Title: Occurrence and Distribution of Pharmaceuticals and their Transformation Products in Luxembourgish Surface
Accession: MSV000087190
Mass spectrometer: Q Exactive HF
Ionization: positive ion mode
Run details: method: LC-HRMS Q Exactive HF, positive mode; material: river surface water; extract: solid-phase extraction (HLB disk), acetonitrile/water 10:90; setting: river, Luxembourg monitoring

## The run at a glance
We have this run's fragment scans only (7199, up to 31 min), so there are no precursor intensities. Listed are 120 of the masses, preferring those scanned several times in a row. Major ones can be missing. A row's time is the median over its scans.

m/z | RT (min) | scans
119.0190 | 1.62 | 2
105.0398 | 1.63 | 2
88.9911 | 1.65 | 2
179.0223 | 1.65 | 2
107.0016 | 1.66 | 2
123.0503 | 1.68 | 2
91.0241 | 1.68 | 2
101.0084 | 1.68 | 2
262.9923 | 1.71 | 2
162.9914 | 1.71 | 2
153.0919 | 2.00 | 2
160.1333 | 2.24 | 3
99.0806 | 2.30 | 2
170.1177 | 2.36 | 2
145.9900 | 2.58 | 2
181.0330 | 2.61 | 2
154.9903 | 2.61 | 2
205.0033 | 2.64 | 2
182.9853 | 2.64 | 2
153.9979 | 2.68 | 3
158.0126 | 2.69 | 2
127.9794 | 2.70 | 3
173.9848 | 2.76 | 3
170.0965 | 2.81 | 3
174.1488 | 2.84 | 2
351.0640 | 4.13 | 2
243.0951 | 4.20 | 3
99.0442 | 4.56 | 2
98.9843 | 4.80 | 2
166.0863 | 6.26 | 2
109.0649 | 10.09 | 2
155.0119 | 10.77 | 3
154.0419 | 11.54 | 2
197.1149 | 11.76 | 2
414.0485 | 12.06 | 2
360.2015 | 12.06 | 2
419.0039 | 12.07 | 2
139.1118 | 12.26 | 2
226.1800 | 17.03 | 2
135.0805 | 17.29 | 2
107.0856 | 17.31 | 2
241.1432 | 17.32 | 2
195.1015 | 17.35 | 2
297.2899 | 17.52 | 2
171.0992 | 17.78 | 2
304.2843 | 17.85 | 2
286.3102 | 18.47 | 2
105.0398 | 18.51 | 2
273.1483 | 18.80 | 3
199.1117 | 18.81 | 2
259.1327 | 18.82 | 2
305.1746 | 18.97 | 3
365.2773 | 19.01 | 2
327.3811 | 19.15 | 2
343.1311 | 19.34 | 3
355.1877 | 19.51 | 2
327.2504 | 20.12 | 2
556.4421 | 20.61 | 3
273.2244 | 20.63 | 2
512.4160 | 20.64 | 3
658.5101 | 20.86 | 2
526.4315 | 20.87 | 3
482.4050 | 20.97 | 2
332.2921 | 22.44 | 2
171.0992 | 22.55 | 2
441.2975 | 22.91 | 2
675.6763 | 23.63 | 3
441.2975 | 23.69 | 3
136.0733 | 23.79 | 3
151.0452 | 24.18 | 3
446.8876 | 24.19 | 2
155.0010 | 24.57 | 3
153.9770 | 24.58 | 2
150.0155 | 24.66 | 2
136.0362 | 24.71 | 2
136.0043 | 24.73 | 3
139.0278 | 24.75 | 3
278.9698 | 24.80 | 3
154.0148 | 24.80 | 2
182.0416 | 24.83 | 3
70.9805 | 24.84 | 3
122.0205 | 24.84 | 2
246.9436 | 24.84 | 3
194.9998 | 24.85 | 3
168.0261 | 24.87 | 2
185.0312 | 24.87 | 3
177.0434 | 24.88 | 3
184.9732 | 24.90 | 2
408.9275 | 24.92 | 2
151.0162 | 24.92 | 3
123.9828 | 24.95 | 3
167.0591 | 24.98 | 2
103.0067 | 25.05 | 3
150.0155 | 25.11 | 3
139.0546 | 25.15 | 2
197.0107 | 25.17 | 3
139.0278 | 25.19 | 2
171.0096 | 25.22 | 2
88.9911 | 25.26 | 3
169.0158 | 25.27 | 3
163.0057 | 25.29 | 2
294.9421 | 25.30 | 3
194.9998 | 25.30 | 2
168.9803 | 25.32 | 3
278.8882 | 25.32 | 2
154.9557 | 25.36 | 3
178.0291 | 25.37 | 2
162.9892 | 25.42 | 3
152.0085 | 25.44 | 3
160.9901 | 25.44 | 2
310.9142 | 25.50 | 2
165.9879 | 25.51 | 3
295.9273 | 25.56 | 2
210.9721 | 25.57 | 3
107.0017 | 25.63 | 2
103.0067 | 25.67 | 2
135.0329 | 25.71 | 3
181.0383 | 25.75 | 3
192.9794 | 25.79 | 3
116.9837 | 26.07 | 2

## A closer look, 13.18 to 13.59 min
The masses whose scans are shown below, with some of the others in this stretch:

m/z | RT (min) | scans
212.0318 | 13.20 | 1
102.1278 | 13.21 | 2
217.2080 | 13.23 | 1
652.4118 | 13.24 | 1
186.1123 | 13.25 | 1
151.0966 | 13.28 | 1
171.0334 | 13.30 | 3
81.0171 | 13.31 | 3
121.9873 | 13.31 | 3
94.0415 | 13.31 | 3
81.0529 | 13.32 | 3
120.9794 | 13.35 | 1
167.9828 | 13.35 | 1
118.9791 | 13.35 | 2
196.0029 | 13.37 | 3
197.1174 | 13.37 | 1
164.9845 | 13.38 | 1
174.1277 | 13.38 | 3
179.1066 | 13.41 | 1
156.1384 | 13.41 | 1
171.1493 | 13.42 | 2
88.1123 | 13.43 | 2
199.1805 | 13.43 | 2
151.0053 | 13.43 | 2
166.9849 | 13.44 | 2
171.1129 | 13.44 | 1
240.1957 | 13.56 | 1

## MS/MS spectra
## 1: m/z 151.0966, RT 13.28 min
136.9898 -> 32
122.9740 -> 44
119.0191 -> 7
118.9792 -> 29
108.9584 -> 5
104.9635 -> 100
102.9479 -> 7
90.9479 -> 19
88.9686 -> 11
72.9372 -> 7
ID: Ion C6H15O4+, likely [M+H]+ of C6H14O4; structure open. Some main peaks are unassigned, so the spectrum may be mixed.

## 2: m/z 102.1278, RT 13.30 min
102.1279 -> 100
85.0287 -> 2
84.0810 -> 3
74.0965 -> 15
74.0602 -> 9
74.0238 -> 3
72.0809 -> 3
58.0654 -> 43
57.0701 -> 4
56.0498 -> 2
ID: [M+H]+ of C6H15N; best candidate, uncertain: Triethylamine, CCN(CC)CC.
Ranked candidates for C6H15N [M+H]+:
54% Triethylamine, CCN(CC)CC
46% not listed
Annotated peaks:
102.1279 C6H16N+ (precursor)
74.0965 C4H12N+ (loss of C2H4)
72.0809 C4H10N+ (loss of C2H6)
58.0654 C3H8N+ (loss of C3H8)
57.0701 C4H9+ (loss of C2H7N)

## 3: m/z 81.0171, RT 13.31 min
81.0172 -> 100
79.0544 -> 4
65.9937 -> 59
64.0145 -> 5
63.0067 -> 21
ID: Neutral losses: H2O to 63.0067.

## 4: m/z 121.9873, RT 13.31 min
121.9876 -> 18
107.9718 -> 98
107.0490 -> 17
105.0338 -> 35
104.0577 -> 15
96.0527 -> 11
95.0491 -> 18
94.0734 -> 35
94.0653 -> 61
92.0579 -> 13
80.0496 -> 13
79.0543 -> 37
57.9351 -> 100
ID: No annotation.

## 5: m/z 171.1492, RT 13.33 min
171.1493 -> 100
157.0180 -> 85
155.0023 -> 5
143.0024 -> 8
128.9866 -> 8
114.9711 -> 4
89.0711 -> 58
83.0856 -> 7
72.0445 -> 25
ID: Tentative composition C9H19N2O+.

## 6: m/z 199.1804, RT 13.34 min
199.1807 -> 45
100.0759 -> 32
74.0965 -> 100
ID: Tentatively 3-cyclohexyl-1,1-diethylurea, CCN(CC)C(=O)NC1CCCCC1 or a related isomer (C11H22N2O, [M+H]+). Likely class: Organic carbonic acids and derivatives.
Ranked candidates for C11H22N2O [M+H]+:
28% 3-cyclohexyl-1,1-diethylurea, CCN(CC)C(=O)NC1CCCCC1
72% not listed
Annotated peaks:
199.1807 C11H23N2O+ (precursor)
100.0759 C5H10NO+ (loss of C6H13N)
74.0965 C4H12N+

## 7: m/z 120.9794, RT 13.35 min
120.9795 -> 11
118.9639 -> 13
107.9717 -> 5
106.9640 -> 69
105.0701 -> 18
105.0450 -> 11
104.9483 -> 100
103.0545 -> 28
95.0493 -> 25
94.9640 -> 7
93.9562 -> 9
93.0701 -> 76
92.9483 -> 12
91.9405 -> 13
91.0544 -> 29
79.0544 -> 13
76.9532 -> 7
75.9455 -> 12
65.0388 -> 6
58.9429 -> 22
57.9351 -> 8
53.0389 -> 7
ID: Reads as nickel adduct ion (NiC2H7O2+).

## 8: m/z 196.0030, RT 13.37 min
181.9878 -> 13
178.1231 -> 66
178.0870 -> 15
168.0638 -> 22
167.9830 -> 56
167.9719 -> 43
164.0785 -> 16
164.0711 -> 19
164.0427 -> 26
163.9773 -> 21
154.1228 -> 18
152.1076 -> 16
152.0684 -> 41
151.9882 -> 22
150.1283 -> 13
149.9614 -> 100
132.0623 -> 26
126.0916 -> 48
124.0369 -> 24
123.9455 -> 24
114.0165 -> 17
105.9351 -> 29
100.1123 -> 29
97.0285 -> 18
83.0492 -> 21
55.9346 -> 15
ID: Reads as iron adduct ion (FeC4H12O5+).

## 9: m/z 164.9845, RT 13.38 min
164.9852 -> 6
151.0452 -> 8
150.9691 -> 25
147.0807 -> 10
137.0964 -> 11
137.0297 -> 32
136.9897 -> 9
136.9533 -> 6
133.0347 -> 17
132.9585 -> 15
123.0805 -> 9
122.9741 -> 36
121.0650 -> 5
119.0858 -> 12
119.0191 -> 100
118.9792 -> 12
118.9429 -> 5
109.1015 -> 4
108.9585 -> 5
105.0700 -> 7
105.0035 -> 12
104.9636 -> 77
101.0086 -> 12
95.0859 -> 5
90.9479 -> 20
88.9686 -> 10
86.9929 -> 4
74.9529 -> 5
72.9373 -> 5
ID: Reads as iron adduct ion (FeC3H9O4+). This scan alone may not settle the call.

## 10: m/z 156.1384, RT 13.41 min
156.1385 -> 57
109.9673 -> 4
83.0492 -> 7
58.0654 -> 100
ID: Tentatively Triacetonamine, CC1(C)CC(=O)CC(C)(C)N1 or a related isomer (C9H17NO, [M+H]+). Likely class: Piperidines.
Ranked candidates for C9H17NO [M+H]+:
44% Triacetonamine, CC1(C)CC(=O)CC(C)(C)N1
56% not listed
Annotated peaks:
156.1385 C9H18NO+ (precursor)
83.0492 C5H7O+ (loss of C4H11N)
58.0654 C3H8N+ (loss of C6H10O)

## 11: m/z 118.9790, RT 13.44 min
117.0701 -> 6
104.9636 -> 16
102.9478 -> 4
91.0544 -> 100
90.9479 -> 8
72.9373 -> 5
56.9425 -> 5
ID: No annotation.

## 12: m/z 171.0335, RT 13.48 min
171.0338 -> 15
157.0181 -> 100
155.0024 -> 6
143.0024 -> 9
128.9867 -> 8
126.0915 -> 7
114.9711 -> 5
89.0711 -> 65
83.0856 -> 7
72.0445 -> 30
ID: Reads as calcium adduct ion (CaC7H10NNa+).

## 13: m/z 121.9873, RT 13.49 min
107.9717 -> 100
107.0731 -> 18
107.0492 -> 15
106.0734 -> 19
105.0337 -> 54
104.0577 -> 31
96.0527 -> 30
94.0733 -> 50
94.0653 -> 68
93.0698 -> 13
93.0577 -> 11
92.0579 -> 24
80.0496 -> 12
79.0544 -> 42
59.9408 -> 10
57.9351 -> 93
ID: Unassigned.

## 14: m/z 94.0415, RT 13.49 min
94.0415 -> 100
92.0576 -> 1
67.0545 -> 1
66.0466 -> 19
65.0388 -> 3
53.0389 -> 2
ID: Neutral losses: CO to 66.0466. Fragments with one fitting formula: 65.0388 C5H5+, 53.0389 C4H5+.

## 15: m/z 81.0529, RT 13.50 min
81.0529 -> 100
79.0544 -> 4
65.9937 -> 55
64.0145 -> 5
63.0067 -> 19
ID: Tentative composition C5H6N+. The selected precursor is its M+1 isotope peak.

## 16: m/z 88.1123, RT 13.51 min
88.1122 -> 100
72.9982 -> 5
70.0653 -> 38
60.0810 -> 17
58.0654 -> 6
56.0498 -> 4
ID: Ion C5H14N+, likely [M+H]+ of C5H13N; structure open.

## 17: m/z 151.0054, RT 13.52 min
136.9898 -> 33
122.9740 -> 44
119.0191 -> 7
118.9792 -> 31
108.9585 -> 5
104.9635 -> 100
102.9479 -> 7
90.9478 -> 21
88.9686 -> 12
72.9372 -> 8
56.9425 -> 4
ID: Reads as inorganic or metal-containing ion.

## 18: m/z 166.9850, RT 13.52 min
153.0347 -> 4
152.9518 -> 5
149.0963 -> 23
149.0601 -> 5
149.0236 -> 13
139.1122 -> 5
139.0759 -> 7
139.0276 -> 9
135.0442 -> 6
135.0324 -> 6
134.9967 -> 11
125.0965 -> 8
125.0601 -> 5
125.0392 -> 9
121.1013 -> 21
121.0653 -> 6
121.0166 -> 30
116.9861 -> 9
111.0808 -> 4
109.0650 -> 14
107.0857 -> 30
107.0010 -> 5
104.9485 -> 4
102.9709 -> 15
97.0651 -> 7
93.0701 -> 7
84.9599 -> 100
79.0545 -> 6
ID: No confident match or formula.

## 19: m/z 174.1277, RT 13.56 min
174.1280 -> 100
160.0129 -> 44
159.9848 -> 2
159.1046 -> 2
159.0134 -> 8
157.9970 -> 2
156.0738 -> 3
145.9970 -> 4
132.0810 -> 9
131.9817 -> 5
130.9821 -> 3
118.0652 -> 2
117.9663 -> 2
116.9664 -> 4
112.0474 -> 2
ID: The ion is C12H16N+. This scan alone may not settle the call.

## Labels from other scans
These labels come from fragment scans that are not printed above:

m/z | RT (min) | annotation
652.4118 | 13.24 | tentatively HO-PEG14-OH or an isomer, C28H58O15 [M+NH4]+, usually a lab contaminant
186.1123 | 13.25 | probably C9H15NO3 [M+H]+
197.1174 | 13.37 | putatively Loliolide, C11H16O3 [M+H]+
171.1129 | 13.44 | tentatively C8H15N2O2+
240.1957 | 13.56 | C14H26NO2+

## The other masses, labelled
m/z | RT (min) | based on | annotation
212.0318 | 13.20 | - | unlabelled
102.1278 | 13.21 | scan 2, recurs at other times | tentatively Triethylamine, C6H15N [M+H]+, usually a lab contaminant (perhaps background, or a peak's tail)
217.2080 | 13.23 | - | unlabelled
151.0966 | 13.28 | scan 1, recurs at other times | probably C6H14O4 [M+H]+ (the spectrum may be mixed) (perhaps background, or a peak's tail)
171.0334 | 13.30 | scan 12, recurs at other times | probably a calcium adduct ion (perhaps background, or a peak's tail)
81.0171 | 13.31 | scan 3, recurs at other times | unlabelled (perhaps background, or a peak's tail)
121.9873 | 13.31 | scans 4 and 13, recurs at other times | unlabelled (perhaps background, or a peak's tail)
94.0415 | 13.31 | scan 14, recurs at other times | unlabelled (perhaps background, or a peak's tail)
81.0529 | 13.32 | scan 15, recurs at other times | perhaps an isotope peak of C5H6N+ (perhaps background, or a peak's tail)
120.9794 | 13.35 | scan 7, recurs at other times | probably a nickel adduct ion (perhaps background, or a peak's tail)
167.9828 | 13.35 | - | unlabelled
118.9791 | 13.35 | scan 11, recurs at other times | unlabelled (perhaps background, or a peak's tail)
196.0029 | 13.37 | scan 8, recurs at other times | probably an iron adduct ion (perhaps background, or a peak's tail)
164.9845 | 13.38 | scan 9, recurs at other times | probably an iron adduct ion (perhaps background, or a peak's tail)
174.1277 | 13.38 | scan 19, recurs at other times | probably C12H16N+ (perhaps background, or a peak's tail)
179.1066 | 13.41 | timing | probably [M+H-H2O]+ of the molecule that gives 197.1174 (putatively Loliolide)
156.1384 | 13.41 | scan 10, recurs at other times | tentatively Triacetonamine or an isomer, C9H17NO [M+H]+, usually a lab contaminant (perhaps background, or a peak's tail)
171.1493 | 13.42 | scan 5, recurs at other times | tentatively C9H19N2O+ (perhaps background, or a peak's tail)
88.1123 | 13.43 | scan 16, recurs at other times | probably C5H13N [M+H]+ (perhaps background, or a peak's tail)
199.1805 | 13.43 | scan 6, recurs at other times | tentatively 3-cyclohexyl-1,1-diethylurea or an isomer, C11H22N2O [M+H]+ (perhaps background, or a peak's tail)
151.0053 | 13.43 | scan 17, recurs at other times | probably an inorganic or metal-containing ion (perhaps background, or a peak's tail)
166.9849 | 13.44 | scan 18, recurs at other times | unlabelled (perhaps background, or a peak's tail)

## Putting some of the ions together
- At 13.37 min, 2 masses probably come from one molecule, putatively Loliolide (C11H16O3): 197.1174 [M+H]+ and 179.1066 [M+H-H2O]+.